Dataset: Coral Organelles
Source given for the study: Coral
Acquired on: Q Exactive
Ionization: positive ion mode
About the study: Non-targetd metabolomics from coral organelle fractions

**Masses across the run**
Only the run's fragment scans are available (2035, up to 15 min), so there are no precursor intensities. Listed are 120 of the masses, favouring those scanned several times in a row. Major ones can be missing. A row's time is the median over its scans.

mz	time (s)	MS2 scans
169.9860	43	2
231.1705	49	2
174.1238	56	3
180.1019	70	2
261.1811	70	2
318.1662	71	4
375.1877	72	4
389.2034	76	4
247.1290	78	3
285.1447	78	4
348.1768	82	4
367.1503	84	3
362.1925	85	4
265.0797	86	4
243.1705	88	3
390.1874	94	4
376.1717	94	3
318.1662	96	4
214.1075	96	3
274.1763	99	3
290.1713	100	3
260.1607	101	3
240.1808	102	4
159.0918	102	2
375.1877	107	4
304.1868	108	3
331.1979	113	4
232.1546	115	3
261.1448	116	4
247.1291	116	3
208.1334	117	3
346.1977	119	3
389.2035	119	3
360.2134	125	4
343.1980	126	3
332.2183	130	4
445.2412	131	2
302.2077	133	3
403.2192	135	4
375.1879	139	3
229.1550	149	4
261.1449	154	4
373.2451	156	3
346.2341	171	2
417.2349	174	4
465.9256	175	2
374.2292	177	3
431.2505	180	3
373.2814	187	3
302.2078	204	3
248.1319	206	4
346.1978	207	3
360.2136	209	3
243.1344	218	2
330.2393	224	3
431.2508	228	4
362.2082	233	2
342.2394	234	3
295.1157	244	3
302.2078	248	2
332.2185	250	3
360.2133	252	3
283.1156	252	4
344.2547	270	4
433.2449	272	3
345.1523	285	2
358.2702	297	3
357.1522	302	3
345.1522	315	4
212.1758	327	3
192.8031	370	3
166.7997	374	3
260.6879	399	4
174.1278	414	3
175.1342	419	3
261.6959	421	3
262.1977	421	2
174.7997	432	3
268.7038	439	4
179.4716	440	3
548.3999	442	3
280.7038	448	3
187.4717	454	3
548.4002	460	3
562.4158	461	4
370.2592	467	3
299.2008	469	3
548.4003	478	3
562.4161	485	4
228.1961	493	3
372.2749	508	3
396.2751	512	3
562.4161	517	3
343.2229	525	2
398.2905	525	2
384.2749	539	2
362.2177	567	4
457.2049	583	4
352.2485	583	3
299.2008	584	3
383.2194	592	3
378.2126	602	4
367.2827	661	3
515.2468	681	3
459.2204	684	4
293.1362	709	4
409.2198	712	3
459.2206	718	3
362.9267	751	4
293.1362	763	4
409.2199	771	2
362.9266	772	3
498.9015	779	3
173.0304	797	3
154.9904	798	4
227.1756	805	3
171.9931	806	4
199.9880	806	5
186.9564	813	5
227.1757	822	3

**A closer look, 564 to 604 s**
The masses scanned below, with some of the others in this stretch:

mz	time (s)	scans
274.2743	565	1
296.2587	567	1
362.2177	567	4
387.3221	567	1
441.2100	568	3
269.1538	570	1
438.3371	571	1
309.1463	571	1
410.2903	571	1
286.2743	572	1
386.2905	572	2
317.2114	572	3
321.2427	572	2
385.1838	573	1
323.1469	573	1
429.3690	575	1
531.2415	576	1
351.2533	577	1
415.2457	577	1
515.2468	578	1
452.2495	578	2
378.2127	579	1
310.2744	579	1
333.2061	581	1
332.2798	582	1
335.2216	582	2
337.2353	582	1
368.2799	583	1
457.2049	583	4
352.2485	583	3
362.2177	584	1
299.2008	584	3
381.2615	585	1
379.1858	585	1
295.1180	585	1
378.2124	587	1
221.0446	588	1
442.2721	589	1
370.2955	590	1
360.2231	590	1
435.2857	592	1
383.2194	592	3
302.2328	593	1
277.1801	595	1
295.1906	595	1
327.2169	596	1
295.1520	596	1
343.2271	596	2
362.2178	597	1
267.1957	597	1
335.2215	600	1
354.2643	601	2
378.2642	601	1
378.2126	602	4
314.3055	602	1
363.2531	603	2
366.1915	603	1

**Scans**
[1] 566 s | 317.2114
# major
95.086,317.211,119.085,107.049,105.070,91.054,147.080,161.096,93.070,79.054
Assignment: Composition C20H29O3+; not identified further.
Annotated peaks: 317.211 precursor; 161.096 C11H13O+; 147.080 C10H11O+; 119.085 C9H11+; 107.049 C7H7O+; 105.070 C8H9+; 95.086 C7H11+; 93.070 C7H9+; 91.054 C7H7+; 79.054 C6H7+

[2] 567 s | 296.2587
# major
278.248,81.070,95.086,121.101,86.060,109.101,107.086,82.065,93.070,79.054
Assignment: A weak lead: SPB 18:3;O2, C18H33NO2, [M+H]+.
Annotated peaks: 278.248 C18H32NO+ (H2O lost); 121.101 C9H13+; 109.101 C8H13+; 107.086 C8H11+; 95.086 C7H11+; 93.070 C7H9+; 86.060 C4H8NO+; 82.065 C5H8N+; 81.070 C6H9+; 79.054 C6H7+

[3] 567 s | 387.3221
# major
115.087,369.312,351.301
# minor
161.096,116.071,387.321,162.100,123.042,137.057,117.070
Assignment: [M+H]+ of C21H42N2O4; a weak lead is 3-hydroxyhexadecanoyl ornithine, CCCCCCCCCCCCCC(O)CC(=O)NC(CCCN)C(=O)O or something close to it. Likely class: Carboxylic acids and derivatives.
Annotated peaks: 387.321 precursor; 369.312 C21H41N2O3+ (H2O lost); 351.301 C21H39N2O2+ (2 H2O lost); 161.096 C11H13O+; 117.070 C9H9+; 116.071 C5H10NO2+; 115.087 C5H11N2O+

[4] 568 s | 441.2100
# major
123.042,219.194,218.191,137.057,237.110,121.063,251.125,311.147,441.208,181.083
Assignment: C20H34NaO9+; most likely C20H34O9 as [M+Na]+. No structure assigned.
Annotated peaks: 441.208 precursor; 311.147 C14H24NaO6+; 251.125 C12H20NaO4+; 237.110 C11H18NaO4+; 181.083 C8H14NaO3+; 137.057 C6H10NaO2+; 123.042 C5H8NaO2+; 121.063 C6H10NaO+

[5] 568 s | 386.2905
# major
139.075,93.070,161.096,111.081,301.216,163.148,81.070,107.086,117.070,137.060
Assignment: C21H40NO5+; most likely C21H36O5 as [M+NH4]+. No structure assigned. Likely class: Fatty Acyls.
Annotated peaks: 301.216 C20H29O2+; 163.148 C12H19+; 161.096 C11H13O+; 139.075 C8H11O2+; 137.060 C8H9O2+; 117.070 C9H9+; 111.081 C7H11O+; 107.086 C8H11+; 93.070 C7H9+; 81.070 C6H9+

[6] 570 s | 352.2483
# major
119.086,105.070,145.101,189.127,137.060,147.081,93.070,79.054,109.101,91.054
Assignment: C20H34NO4+; most likely C20H30O4 as [M+NH4]+. No structure assigned.
Annotated peaks: 189.127 C13H17O+; 147.081 C10H11O+; 145.101 C11H13+; 137.060 C8H9O2+; 119.086 C9H11+; 109.101 C8H13+; 105.070 C8H9+; 93.070 C7H9+; 91.054 C7H7+; 79.054 C6H7+

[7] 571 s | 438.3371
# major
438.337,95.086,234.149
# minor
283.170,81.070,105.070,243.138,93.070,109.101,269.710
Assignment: Tentative composition C29H44NO2+.
Annotated peaks: 438.337 precursor; 283.170 C19H23O2+; 243.138 C16H19O2+; 234.149 C14H20NO2+; 109.101 C8H13+; 105.070 C8H9+; 95.086 C7H11+; 93.070 C7H9+; 81.070 C6H9+

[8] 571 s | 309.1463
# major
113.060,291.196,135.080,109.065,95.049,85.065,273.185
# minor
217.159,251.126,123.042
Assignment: Low-mass fragments fit 135.080 C9H11O+, 113.060 C6H9O2+, 109.065 C7H9O+, 95.049 C6H7O+, 85.065 C5H9O+.

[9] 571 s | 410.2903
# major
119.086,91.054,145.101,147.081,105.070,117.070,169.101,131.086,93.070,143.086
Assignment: Composition C23H40NO5+; not identified further.
Annotated peaks: 169.101 C13H13+; 147.081 C10H11O+; 145.101 C11H13+; 143.086 C11H11+; 131.086 C10H11+; 119.086 C9H11+; 117.070 C9H9+; 105.070 C8H9+; 93.070 C7H9+; 91.054 C7H7+

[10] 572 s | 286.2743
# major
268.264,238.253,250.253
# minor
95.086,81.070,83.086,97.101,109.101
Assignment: C17H36NO2+; most likely C17H35NO2 as [M+H]+. No structure assigned. Likely class: Organooxygen compounds.
Annotated peaks: 268.264 C17H34NO+ (H2O lost); 250.253 C17H32N+ (2 H2O lost); 238.253 C16H32N+ (CH4O2 lost); 95.086 C7H11+; 83.086 C6H11+; 81.070 C6H9+

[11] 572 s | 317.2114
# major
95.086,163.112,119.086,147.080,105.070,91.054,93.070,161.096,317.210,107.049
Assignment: Composition C20H29O3+; not identified further.
Annotated peaks: 317.210 precursor; 163.112 C11H15O+; 161.096 C11H13O+; 147.080 C10H11O+; 119.086 C9H11+; 107.049 C7H7O+; 105.070 C8H9+; 95.086 C7H11+; 93.070 C7H9+; 91.054 C7H7+

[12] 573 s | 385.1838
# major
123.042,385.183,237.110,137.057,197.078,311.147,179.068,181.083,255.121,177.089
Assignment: Tentative composition C17H30NaO8+.
Annotated peaks: 385.183 precursor; 311.147 C14H24NaO6+ (C3H6O2 lost); 255.121 C11H20NaO5+; 237.110 C11H18NaO4+; 197.078 C8H14NaO4+; 181.083 C8H14NaO3+; 179.068 C8H12NaO3+; 177.089 C9H14NaO2+; 137.057 C6H10NaO2+; 123.042 C5H8NaO2+

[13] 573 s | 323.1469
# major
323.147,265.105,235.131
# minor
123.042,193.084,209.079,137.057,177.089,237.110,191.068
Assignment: C15H24NaO6+; most likely C15H24O6 as [M+Na]+. No structure assigned.
Annotated peaks: 323.147 precursor; 265.105 C12H18NaO5+ (C3H6O lost); 237.110 C11H18NaO4+ (C4H6O2 lost); 235.131 C12H20NaO3+ (C3H4O3 lost); 209.079 C9H14NaO4+; 193.084 C9H14NaO3+; 191.068 C9H12NaO3+; 177.089 C9H14NaO2+; 137.057 C6H10NaO2+; 123.042 C5H8NaO2+

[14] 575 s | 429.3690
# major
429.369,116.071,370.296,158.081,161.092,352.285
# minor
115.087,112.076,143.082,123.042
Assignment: C24H49N2O4+; most likely C24H48N2O4 as [M+H]+. No structure assigned.
Annotated peaks: 429.369 precursor; 370.296 C21H40NO4+ (C3H9N lost); 352.285 C21H38NO3+; 161.092 C6H13N2O3+; 158.081 C7H12NO3+; 143.082 C6H11N2O2+; 116.071 C5H10NO2+; 115.087 C5H11N2O+; 112.076 C6H10NO+

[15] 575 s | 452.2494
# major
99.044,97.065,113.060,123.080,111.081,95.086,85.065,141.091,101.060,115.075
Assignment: C20H38NO10+; most likely C20H34O10 as [M+NH4]+. No structure assigned.
Annotated peaks: 141.091 C8H13O2+; 123.080 C8H11O+; 115.075 C6H11O2+; 113.060 C6H9O2+; 111.081 C7H11O+; 101.060 C5H9O2+; 99.044 C5H7O2+; 97.065 C6H9O+; 95.086 C7H11+; 85.065 C5H9O+

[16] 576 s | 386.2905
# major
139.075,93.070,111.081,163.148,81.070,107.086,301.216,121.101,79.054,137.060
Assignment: Composition C21H40NO5+; not identified further. Likely class: Fatty Acyls.
Annotated peaks: 301.216 C20H29O2+; 163.148 C12H19+; 139.075 C8H11O2+; 137.060 C8H9O2+; 121.101 C9H13+; 111.081 C7H11O+; 107.086 C8H11+; 93.070 C7H9+; 81.070 C6H9+; 79.054 C6H7+

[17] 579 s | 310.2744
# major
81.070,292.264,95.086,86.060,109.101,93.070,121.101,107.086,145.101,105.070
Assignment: Composition C19H36NO2+; not identified further.
Annotated peaks: 292.264 C19H34NO+ (H2O lost); 145.101 C11H13+; 121.101 C9H13+; 109.101 C8H13+; 107.086 C8H11+; 105.070 C8H9+; 95.086 C7H11+; 93.070 C7H9+; 86.060 C4H8NO+; 81.070 C6H9+

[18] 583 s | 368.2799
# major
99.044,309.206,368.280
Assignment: Composition C21H38NO4+; not identified further.
Annotated peaks: 368.280 precursor; 309.206 C18H29O4+ (C3H9N lost); 99.044 C5H7O2+

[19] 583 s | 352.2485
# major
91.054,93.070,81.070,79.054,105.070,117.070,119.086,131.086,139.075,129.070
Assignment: C20H34NO4+; most likely C20H30O4 as [M+NH4]+. No structure assigned.
Annotated peaks: 139.075 C8H11O2+; 131.086 C10H11+; 129.070 C10H9+; 119.086 C9H11+; 117.070 C9H9+; 105.070 C8H9+; 93.070 C7H9+; 91.054 C7H7+; 81.070 C6H9+; 79.054 C6H7+

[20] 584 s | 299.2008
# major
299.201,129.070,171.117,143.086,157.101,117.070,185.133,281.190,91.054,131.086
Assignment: Composition C20H27O2+; not identified further.
Annotated peaks: 299.201 precursor; 281.190 C20H25O+ (H2O lost); 185.133 C14H17+; 171.117 C13H15+; 157.101 C12H13+; 143.086 C11H11+; 131.086 C10H11+; 129.070 C10H9+; 117.070 C9H9+; 91.054 C7H7+

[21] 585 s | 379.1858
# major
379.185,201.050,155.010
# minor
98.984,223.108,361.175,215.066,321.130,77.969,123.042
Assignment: This mass peaks at the same time as that of scan 6, and the two masses fit one molecule, C20H30O4, as [M+NH4]+ there and [M+2Na-H]+ here. Without that clue: Unassigned.

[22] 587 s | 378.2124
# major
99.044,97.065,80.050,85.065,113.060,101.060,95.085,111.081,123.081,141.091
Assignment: Tentative composition C17H32NO8+.
Annotated peaks: 141.091 C8H13O2+; 123.081 C8H11O+; 113.060 C6H9O2+; 111.081 C7H11O+; 101.060 C5H9O2+; 99.044 C5H7O2+; 97.065 C6H9O+; 95.085 C7H11+; 85.065 C5H9O+

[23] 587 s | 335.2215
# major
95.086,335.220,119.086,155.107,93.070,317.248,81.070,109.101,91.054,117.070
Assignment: This mass peaks at the same time as that of scan 6, and the two masses fit one molecule, C20H30O4, as [M+NH4]+ there and [M+H]+ here. Formula C20H30O4, ion [M+H]+. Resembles 7-hydroxy-1,4a-dimethyl-9-oxo-7-propan-2-yl-2,3,4,4b,5,6,10,10a-octahydrophenanthrene-1-carboxylic acid (CC(C)C1(O)C=C2C(=O)CC3C(C)(C(=O)O)CCCC3(C)C2CC1) but not peak for peak; possibly an isomer. Compound class: Prenol lipids.
Annotated peaks: 335.220 precursor; 119.086 C9H11+; 117.070 C9H9+; 109.101 C8H13+; 95.086 C7H11+; 93.070 C7H9+; 91.054 C7H7+; 81.070 C6H9+

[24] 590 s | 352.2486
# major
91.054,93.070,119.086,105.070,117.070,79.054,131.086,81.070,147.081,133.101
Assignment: Elutes with scan 23, and together they fit one molecule, C20H30O4, as [M+H]+ there and [M+NH4]+ here. The ion is then C20H34NO4+.
Annotated peaks: 147.081 C10H11O+; 133.101 C10H13+; 131.086 C10H11+; 119.086 C9H11+; 117.070 C9H9+; 105.070 C8H9+; 93.070 C7H9+; 91.054 C7H7+; 81.070 C6H9+; 79.054 C6H7+

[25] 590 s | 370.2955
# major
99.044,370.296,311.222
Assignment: Composition C21H40NO4+; not identified further.
Annotated peaks: 370.296 precursor; 311.222 C18H31O4+ (C3H9N lost); 99.044 C5H7O2+

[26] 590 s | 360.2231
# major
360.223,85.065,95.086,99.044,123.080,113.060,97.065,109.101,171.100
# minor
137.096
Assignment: Low-mass fragments fit 137.096 C9H13O+, 123.080 C8H11O+, 113.060 C6H9O2+, 109.101 C8H13+, 99.044 C5H7O2+, 97.065 C6H9O+, 95.086 C7H11+, 85.065 C5H9O+.

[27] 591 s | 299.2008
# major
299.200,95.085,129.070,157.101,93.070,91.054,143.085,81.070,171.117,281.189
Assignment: Comes out with scan 23, and the two masses fit one molecule, C20H30O4, as [M+H]+ there and [M+H-2H2O]+ here. The ion is then C20H27O2+.
Annotated peaks: 299.200 precursor; 281.189 C20H25O+ (H2O lost); 171.117 C13H15+; 157.101 C12H13+; 143.085 C11H11+; 129.070 C10H9+; 95.085 C7H11+; 93.070 C7H9+; 91.054 C7H7+; 81.070 C6H9+

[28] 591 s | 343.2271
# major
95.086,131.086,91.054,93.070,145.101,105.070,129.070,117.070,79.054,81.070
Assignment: Composition C22H31O3+; not identified further.
Annotated peaks: 145.101 C11H13+; 131.086 C10H11+; 129.070 C10H9+; 117.070 C9H9+; 105.070 C8H9+; 95.086 C7H11+; 93.070 C7H9+; 91.054 C7H7+; 81.070 C6H9+; 79.054 C6H7+

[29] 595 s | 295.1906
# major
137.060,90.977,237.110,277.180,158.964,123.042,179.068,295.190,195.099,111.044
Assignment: Composition C17H27O4+; not identified further.

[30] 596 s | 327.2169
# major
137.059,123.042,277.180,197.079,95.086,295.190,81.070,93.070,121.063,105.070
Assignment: Tentative composition C18H31O5+.
Annotated peaks: 295.190 C17H27O4+ (CH4O lost); 277.180 C17H25O3+; 137.059 C8H9O2+; 105.070 C8H9+; 95.086 C7H11+; 93.070 C7H9+; 81.070 C6H9+
Chance of each structure for C18H30O5 [M+H]+: 20% CCC=C(C)C=CCCCC1(OC)CC(C)C(CC(=O)O)OO1; 7% Antibiotic A 121, C=CC(C)(C)C1(C)OC=CC1(C)CC(=O)C(O)C(OC)C(C)O; 5% manadoperoxide A, CC=C(C)C=CCCCC1(OC)CC(C)C(CC(=O)OC)OO1; 3% CC=CC=CCCCCCC1(OC)CC(C)C(CC(=O)O)OO1; 65% none of these

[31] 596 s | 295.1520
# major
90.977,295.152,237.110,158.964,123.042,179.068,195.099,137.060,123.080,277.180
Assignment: Tentative composition C14H24NaO5+.
Annotated peaks: 295.152 precursor; 237.110 C11H18NaO4+ (C3H6O lost); 195.099 C9H16NaO3+; 179.068 C8H12NaO3+; 137.060 C8H9O2+; 123.080 C8H11O+; 123.042 C5H8NaO2+

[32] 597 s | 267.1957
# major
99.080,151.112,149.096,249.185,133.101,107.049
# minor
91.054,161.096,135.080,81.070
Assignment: Composition C16H27O3+; not identified further.
Annotated peaks: 249.185 C16H25O2+ (H2O lost); 151.112 C10H15O+; 149.096 C10H13O+; 135.080 C9H11O+; 133.101 C10H13+; 107.049 C7H7O+; 99.080 C6H11O+; 91.054 C7H7+; 81.070 C6H9+

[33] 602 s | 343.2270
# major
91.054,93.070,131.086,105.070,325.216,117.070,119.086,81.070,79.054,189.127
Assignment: Composition C22H31O3+; not identified further.
Annotated peaks: 325.216 C22H29O2+ (H2O lost); 189.127 C13H17O+; 131.086 C10H11+; 119.086 C9H11+; 117.070 C9H9+; 105.070 C8H9+; 93.070 C7H9+; 91.054 C7H7+; 81.070 C6H9+; 79.054 C6H7+

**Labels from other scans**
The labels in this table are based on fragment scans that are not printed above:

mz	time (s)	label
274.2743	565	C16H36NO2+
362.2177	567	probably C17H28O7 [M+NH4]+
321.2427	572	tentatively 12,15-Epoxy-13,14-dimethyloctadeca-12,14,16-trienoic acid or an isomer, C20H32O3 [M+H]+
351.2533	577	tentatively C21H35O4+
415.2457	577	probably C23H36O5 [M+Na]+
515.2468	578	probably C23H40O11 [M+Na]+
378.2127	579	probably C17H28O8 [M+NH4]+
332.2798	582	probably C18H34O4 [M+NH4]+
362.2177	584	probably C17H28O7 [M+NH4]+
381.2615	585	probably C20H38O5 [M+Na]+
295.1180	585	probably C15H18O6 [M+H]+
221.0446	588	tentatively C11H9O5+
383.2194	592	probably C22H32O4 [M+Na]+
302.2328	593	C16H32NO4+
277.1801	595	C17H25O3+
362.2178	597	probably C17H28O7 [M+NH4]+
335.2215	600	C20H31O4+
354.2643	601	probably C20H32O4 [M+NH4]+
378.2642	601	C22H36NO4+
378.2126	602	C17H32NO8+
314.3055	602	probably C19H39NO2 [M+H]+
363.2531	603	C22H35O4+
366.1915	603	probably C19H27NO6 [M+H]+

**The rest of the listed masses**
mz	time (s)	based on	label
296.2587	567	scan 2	tentatively SPB 18:3;O2, C18H33NO2 [M+H]+
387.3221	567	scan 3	tentatively 3-hydroxyhexadecanoyl ornithine or an isomer, C21H42N2O4 [M+H]+
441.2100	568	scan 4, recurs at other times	probably C20H34O9 [M+Na]+ (perhaps background, or a peak's tail)
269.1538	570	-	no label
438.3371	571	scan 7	tentatively C29H44NO2+
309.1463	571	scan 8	no label
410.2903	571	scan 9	C23H40NO5+
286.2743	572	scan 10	probably C17H35NO2 [M+H]+
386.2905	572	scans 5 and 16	probably C21H36O5 [M+NH4]+
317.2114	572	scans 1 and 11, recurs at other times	C20H29O3+ (perhaps background, or a peak's tail)
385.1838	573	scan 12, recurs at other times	tentatively C17H30NaO8+ (perhaps background, or a peak's tail)
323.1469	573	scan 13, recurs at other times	probably C15H24O6 [M+Na]+ (perhaps background, or a peak's tail)
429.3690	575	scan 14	probably C24H48N2O4 [M+H]+
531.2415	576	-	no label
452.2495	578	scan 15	probably C20H34O10 [M+NH4]+
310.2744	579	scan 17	C19H36NO2+
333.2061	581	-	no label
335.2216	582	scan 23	tentatively 7-hydroxy-1,4a-dimethyl-9-oxo-7-propan-2-yl-2,3,4,4b,5,6,10,10a-octahydrophenanthrene-1-carboxylic acid or an isomer, C20H30O4 [M+H]+
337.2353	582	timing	probably [M+Na]+ of the molecule that gives 332.2798 (C18H34O4)
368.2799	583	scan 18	C21H38NO4+
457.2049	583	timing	probably [M+Na]+ of the molecule that gives 452.2495 (C20H34O10)
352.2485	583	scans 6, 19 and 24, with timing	probably [M+NH4]+ of the molecule that gives 335.2216 (C20H30O4)
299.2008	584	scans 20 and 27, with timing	probably [M+H-2H2O]+ of the molecule that gives 335.2216 (C20H30O4)
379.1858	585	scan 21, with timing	probably [M+2Na-H]+ of the molecule that gives 335.2216 (C20H30O4)
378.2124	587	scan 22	tentatively C17H32NO8+
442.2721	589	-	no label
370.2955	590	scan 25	C21H40NO4+
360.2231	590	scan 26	no label
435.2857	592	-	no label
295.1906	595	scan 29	probably C17H27O4+
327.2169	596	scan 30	tentatively C18H31O5+
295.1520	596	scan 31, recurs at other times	tentatively C14H24NaO5+ (perhaps background, or a peak's tail)
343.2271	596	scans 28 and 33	C22H31O3+
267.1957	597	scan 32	C16H27O3+

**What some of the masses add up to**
- At 578 s, 2 masses probably come from one molecule, C20H34O10: 452.2495 [M+NH4]+ and 457.2049 [M+Na]+.
- At 582 s, 2 masses probably come from one molecule, C18H34O4: 332.2798 [M+NH4]+ and 337.2353 [M+Na]+.
- At 582 s, 4 masses probably come from one molecule, tentatively 7-hydroxy-1,4a-dimethyl-9-oxo-7-propan-2-yl-2,3,4,4b,5,6,10,10a-octahydrophenanthrene-1-carboxylic acid or an isomer (C20H30O4): 335.2216 [M+H]+, 352.2485 [M+NH4]+, 299.2008 [M+H-2H2O]+ and 379.1858 [M+2Na-H]+.